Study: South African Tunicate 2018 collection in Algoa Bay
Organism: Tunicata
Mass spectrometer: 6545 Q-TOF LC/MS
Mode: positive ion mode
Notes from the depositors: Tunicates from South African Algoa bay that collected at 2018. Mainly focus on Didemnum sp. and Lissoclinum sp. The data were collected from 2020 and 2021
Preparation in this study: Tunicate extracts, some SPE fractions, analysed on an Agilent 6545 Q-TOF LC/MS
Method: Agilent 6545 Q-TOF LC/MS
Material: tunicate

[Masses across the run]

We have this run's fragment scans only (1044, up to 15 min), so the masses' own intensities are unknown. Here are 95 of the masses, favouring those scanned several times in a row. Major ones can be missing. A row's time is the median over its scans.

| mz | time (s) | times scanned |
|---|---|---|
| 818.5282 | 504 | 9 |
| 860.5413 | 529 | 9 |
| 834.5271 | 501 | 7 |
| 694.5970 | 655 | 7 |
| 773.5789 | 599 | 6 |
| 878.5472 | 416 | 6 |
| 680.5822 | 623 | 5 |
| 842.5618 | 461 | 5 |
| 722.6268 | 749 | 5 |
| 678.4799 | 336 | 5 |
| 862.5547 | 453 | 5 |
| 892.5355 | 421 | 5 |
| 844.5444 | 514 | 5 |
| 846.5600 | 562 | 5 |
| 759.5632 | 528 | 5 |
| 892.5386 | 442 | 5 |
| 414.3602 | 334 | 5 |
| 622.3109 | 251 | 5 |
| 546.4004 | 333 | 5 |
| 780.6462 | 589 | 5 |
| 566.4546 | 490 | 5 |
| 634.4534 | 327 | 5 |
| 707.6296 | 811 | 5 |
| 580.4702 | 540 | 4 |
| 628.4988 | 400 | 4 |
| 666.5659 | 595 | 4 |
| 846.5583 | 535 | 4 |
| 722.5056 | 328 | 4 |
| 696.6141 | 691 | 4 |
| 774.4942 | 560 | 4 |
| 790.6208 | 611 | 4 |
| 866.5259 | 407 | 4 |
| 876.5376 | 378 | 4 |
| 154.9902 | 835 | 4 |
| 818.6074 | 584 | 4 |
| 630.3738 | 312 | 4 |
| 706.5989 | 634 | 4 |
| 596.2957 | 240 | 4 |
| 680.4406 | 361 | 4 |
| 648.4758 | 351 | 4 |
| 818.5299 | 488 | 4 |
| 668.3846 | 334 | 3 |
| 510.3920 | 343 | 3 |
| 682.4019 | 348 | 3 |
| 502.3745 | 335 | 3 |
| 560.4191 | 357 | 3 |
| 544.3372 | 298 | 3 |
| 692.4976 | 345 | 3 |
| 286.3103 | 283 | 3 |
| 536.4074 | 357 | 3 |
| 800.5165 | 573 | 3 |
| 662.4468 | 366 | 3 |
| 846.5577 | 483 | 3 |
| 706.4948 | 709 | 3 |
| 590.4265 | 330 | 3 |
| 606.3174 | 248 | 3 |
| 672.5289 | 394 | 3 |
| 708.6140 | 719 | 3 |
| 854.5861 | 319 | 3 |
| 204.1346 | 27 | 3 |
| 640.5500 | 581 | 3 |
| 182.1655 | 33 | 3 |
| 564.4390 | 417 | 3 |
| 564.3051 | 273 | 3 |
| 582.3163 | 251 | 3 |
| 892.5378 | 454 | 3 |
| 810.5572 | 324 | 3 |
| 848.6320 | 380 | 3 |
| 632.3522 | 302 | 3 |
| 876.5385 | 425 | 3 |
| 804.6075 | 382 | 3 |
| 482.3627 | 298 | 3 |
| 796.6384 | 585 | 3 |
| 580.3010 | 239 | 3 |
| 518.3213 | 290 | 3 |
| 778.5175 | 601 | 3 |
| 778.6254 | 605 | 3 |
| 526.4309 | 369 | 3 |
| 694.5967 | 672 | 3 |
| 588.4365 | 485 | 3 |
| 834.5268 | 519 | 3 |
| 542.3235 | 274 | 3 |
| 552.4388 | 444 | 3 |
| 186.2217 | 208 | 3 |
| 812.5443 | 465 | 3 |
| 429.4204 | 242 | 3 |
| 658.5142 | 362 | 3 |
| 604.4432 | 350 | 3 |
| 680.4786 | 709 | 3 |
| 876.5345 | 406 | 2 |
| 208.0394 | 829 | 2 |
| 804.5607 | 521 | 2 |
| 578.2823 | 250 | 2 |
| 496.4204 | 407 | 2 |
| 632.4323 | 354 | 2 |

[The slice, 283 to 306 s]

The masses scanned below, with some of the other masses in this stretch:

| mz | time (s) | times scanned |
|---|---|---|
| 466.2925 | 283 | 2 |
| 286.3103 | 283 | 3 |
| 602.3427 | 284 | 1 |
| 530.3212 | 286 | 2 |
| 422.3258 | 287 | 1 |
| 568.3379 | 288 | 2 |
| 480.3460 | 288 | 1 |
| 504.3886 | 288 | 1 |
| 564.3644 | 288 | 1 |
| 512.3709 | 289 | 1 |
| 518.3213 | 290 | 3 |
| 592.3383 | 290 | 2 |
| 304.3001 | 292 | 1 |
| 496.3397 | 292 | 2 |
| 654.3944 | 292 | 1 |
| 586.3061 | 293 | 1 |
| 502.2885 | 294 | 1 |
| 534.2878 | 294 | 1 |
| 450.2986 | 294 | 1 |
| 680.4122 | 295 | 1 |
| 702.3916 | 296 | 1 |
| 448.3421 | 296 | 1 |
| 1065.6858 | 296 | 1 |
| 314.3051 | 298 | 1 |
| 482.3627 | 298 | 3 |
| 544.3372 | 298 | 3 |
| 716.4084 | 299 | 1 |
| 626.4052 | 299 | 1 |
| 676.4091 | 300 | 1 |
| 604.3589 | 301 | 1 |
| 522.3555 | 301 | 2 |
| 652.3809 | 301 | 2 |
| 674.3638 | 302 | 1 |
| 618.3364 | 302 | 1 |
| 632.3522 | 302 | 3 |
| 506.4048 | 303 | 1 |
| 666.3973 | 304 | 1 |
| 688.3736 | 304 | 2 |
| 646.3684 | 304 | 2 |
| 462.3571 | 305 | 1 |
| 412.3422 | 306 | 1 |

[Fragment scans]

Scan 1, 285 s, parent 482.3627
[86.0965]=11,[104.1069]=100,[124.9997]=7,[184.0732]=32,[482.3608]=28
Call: Probably LPC O-16:0, C24H52NO6P, as [M+H]+.
Peak formulas, by exact mass:
  482.3608 C24H53NO6P+ (precursor)
  124.9997 C2H6O4P+
  104.1069 C5H14NO+
  86.0965 C5H12N+

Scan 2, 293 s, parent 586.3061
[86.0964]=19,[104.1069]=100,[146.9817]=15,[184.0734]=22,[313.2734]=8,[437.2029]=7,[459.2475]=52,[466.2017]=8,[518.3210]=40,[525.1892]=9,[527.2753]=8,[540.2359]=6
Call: By mass alone: 104.1069 C5H14NO+, 86.0964 C5H12N+. Possible markers: 104.1069 (choline). Formula: undetermined. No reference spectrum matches.

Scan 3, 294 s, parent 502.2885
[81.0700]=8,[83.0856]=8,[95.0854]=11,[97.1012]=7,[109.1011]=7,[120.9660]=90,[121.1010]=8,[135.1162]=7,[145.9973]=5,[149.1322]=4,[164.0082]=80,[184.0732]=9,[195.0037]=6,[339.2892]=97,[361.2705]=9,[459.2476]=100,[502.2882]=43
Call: Composition C23H46NNaO7P+; not identified further. Class: Glycerophospholipids.
Peak formulas, by exact mass:
  502.2882 C23H46NNaO7P+ (precursor)
  459.2476 C21H41NaO7P+ (loss of C2H5N)
  361.2705 C21H38NaO3+ (loss of C2H8NO4P)
  339.2892 C21H39O3+ (loss of C2H7NNaO4P)
  195.0037 C3H9NaO6P+
  164.0082 C2H8NNaO4P+
  149.1322 C11H17+
  145.9973 C2H6NNaO3P+
  135.1162 C10H15+
  121.1010 C9H13+
  109.1011 C8H13+
  97.1012 C7H13+
  95.0854 C7H11+
  83.0856 C6H11+
  81.0700 C6H9+

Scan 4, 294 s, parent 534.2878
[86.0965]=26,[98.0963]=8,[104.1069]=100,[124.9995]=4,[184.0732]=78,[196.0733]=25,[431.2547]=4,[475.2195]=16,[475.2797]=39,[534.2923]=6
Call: By mass alone: 104.1069 C5H14NO+, 98.0963 C6H12N+, 86.0965 C5H12N+. Possible markers: 104.1069 (choline). Formula: undetermined. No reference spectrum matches.

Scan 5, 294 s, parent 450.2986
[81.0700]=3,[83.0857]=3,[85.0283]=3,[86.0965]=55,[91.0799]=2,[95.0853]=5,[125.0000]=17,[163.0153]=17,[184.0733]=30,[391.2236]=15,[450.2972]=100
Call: Composition C22H45NO6P+; not identified further. Class: Glycerophospholipids.
Peak formulas, by exact mass:
  450.2972 C22H45NO6P+ (precursor)
  391.2236 C19H36O6P+ (loss of C3H9N)
  163.0153 C5H8O4P+
  125.0000 C2H6O4P+
  95.0853 C7H11+
  86.0965 C5H12N+
  85.0283 C4H5O2+
  83.0857 C6H11+
  81.0700 C6H9+

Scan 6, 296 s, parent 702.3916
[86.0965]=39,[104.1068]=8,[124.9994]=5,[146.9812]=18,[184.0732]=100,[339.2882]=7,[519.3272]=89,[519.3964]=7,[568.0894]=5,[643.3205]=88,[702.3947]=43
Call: By mass alone: 104.1068 C5H14NO+, 86.0965 C5H12N+. Formula: undetermined. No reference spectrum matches.

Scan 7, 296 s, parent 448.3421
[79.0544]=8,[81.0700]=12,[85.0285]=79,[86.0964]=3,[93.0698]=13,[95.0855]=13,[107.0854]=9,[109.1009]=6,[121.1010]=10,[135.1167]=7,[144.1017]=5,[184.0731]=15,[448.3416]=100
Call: [M+H]+ of C27H45NO4. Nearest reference: CAR 20:4; the fit is partial. Belongs to acylcarnitine.
Peak formulas, by exact mass:
  448.3416 C27H46NO4+ (precursor)
  144.1017 C7H14NO2+
  135.1167 C10H15+
  121.1010 C9H13+
  109.1009 C8H13+
  107.0854 C8H11+
  95.0855 C7H11+
  93.0698 C7H9+
  85.0285 C4H5O2+
  81.0700 C6H9+
  79.0544 C6H7+

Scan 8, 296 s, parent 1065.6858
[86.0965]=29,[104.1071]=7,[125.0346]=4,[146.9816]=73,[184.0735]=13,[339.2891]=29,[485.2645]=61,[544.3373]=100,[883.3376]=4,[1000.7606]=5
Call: Composition C52H104N2NaO14P2+; not identified further. Class: Glycerophospholipids.
Peak formulas, by exact mass:
  146.9816 C2H5NaO4P+
  125.0346 C5H5N2O2+
  104.1071 C5H14NO+
  86.0965 C5H12N+

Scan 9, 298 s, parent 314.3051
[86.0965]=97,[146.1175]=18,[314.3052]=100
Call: Best ion formula, uncertain: C19H40NO2+.
Structure candidates for C19H39NO2 [M+H]+, most likely first:
  dodecyl 3-(diethylamino)propanoate, CCCCCCCCCCCCOC(=O)CCN(CC)CC 0.25
  other 0.75
Peak formulas, by exact mass:
  314.3052 C19H40NO2+ (precursor)
  146.1175 C7H16NO2+ (loss of C12H24)
  86.0965 C5H12N+

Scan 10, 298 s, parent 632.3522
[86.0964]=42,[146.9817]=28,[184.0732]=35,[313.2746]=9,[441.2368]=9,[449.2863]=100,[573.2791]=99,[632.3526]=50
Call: C29H56NO10P, [M+Na]+: PC 21:1;O2 or an isomer (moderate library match). (phosphatidylcholine).
Peak formulas, by exact mass:
  632.3526 C29H56NNaO10P+ (precursor)
  573.2791 C26H47NaO10P+ (loss of C3H9N)
  449.2863 C24H42NaO6+ (loss of C5H14NO4P)
  146.9817 C2H5NaO4P+
  86.0964 C5H12N+

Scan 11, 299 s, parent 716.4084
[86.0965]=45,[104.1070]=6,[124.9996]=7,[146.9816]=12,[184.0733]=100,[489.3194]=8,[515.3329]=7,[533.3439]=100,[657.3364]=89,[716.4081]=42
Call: Losses from the precursor: C3H9N to 657.3364. By mass alone: 104.1070 C5H14NO+, 86.0965 C5H12N+. Formula: undetermined. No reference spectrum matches.

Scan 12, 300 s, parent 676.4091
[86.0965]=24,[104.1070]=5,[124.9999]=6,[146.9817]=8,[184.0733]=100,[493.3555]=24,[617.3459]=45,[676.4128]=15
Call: By mass alone: 104.1070 C5H14NO+, 86.0965 C5H12N+. Formula: undetermined. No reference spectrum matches.

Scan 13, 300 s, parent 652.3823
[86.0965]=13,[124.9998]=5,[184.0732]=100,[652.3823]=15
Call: Best ion formula, uncertain: C31H59NO11P+.
Peak formulas, by exact mass:
  652.3823 C31H59NO11P+ (precursor)
  124.9998 C2H6O4P+
  86.0965 C5H12N+

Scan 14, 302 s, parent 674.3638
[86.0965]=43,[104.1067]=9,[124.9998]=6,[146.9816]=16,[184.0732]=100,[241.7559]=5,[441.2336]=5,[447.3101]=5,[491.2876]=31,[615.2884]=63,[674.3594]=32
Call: Composition C31H58NNaO11P+; not identified further. Class: Glycerophospholipids. Another ion of the same compound would help confirm this.
Peak formulas, by exact mass:
  674.3594 C31H58NNaO11P+ (precursor)
  615.2884 C28H49NaO11P+ (loss of C3H9N)
  491.2876 C26H45NaO5P+ (loss of C5H13NO6)
  447.3101 C27H43O5+
  146.9816 C2H5NaO4P+
  104.1067 C5H14NO+
  86.0965 C5H12N+

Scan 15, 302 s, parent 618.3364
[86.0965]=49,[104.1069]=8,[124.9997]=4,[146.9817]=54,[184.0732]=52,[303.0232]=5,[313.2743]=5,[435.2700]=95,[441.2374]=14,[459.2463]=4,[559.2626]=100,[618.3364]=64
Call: A weak lead: PC 20:1;O2, C28H54NO10P, [M+Na]+.
Peak formulas, by exact mass:
  618.3364 C28H54NNaO10P+ (precursor)
  559.2626 C25H45NaO10P+ (loss of C3H9N)
  441.2374 C21H39NaO6P+ (loss of C7H15NO4)
  435.2700 C23H40NaO6+ (loss of C5H14NO4P)
  313.2743 C19H37O3+
  146.9817 C2H5NaO4P+
  104.1069 C5H14NO+
  86.0965 C5H12N+

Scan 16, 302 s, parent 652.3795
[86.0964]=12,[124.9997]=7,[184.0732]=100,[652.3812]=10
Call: Best ion formula, uncertain: C31H59NO11P+.
Peak formulas, by exact mass:
  652.3812 C31H59NO11P+ (precursor)
  124.9997 C2H6O4P+
  86.0964 C5H12N+

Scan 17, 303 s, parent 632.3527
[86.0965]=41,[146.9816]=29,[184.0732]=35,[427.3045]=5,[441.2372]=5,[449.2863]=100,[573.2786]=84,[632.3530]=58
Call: Level 3: C29H56NO10P | [M+Na]+ | PC 21:1;O2 or isomer. Only the total of carbons and double bonds is known. Compound class: phosphatidylcholine.
Peak formulas, by exact mass:
  632.3530 C29H56NNaO10P+ (precursor)
  573.2786 C26H47NaO10P+ (loss of C3H9N)
  449.2863 C24H42NaO6+ (loss of C5H14NO4P)
  146.9816 C2H5NaO4P+
  86.0965 C5H12N+

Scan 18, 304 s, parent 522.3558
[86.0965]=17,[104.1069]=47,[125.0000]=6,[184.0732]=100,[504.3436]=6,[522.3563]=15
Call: Level 3: LPC 18:1 | C26H52NO7P | [M+H]+. The chain is known only by its carbons and double bonds.
Peak formulas, by exact mass:
  522.3563 C26H53NO7P+ (precursor)
  504.3436 C26H51NO6P+ (loss of H2O)
  125.0000 C2H6O4P+
  104.1069 C5H14NO+
  86.0965 C5H12N+

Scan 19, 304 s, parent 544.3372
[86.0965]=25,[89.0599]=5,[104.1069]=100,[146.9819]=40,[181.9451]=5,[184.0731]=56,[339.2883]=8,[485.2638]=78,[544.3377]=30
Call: Comes out with scan 18, and the two masses fit one molecule, C26H52NO7P, as [M+H]+ there and [M+Na]+ here. Tentative: LPC 18:1 (C26H52NO7P, [M+Na]+). Double-bond position and branching are not determined. (lysophosphatidylcholine).
Peak formulas, by exact mass:
  544.3377 C26H52NNaO7P+ (precursor)
  485.2638 C23H43NaO7P+ (loss of C3H9N)
  146.9819 C2H5NaO4P+
  104.1069 C5H14NO+
  86.0965 C5H12N+

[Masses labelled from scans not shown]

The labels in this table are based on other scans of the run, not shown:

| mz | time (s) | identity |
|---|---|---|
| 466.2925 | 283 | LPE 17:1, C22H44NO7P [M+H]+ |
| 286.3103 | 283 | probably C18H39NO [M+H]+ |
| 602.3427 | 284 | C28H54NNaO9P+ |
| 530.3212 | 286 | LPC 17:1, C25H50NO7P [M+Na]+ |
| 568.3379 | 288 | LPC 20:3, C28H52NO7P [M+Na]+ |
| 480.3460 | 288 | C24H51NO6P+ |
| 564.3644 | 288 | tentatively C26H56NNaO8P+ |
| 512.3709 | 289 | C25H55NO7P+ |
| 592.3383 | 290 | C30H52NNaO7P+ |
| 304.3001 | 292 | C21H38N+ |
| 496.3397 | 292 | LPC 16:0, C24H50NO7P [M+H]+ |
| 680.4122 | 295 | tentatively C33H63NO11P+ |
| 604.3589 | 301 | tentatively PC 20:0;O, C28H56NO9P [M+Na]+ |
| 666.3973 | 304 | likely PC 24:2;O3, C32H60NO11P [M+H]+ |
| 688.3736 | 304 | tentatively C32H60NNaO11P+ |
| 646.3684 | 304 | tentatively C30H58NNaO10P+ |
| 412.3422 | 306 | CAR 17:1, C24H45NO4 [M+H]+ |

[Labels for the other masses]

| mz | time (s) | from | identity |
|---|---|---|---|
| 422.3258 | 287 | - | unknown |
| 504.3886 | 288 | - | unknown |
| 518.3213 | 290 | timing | probably [M+Na]+ of the molecule that gives 496.3397 (LPC 16:0) |
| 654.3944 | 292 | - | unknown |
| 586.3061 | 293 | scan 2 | unknown |
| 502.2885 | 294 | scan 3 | C23H46NNaO7P+ |
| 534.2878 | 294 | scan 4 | unknown |
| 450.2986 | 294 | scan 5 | C22H45NO6P+ |
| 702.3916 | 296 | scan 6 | unknown |
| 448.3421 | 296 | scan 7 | tentatively CAR 20:4 or an isomer, C27H45NO4 [M+H]+ |
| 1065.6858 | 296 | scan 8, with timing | probably [2M+Na]+ of the molecule that gives 522.3555 (LPC 18:1) |
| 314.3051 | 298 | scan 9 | tentatively C19H40NO2+ |
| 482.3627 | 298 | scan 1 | likely LPC O-16:0, C24H52NO6P [M+H]+ |
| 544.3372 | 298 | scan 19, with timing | probably [M+Na]+ of the molecule that gives 522.3555 (LPC 18:1) |
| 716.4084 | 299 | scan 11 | unknown |
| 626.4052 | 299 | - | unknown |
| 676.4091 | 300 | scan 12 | unknown |
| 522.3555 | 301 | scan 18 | LPC 18:1, C26H52NO7P [M+H]+ |
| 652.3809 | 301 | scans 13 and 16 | tentatively C31H59NO11P+ |
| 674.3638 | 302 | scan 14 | probably C31H58NNaO11P+ |
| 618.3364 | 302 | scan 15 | tentatively PC 20:1;O2, C28H54NO10P [M+Na]+ |
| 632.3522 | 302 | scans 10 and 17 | tentatively PC 21:1;O2 or an isomer, C29H56NO10P [M+Na]+ |
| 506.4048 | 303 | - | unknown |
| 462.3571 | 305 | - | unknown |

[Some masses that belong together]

- At 292 s, 2 masses probably come from one molecule, LPC 16:0 (C24H50NO7P): 496.3397 [M+H]+ and 518.3213 [M+Na]+.
- At 301 s, 3 masses probably come from one molecule, LPC 18:1 (C26H52NO7P): 522.3555 [M+H]+, 544.3372 [M+Na]+ and 1065.6858 [2M+Na]+.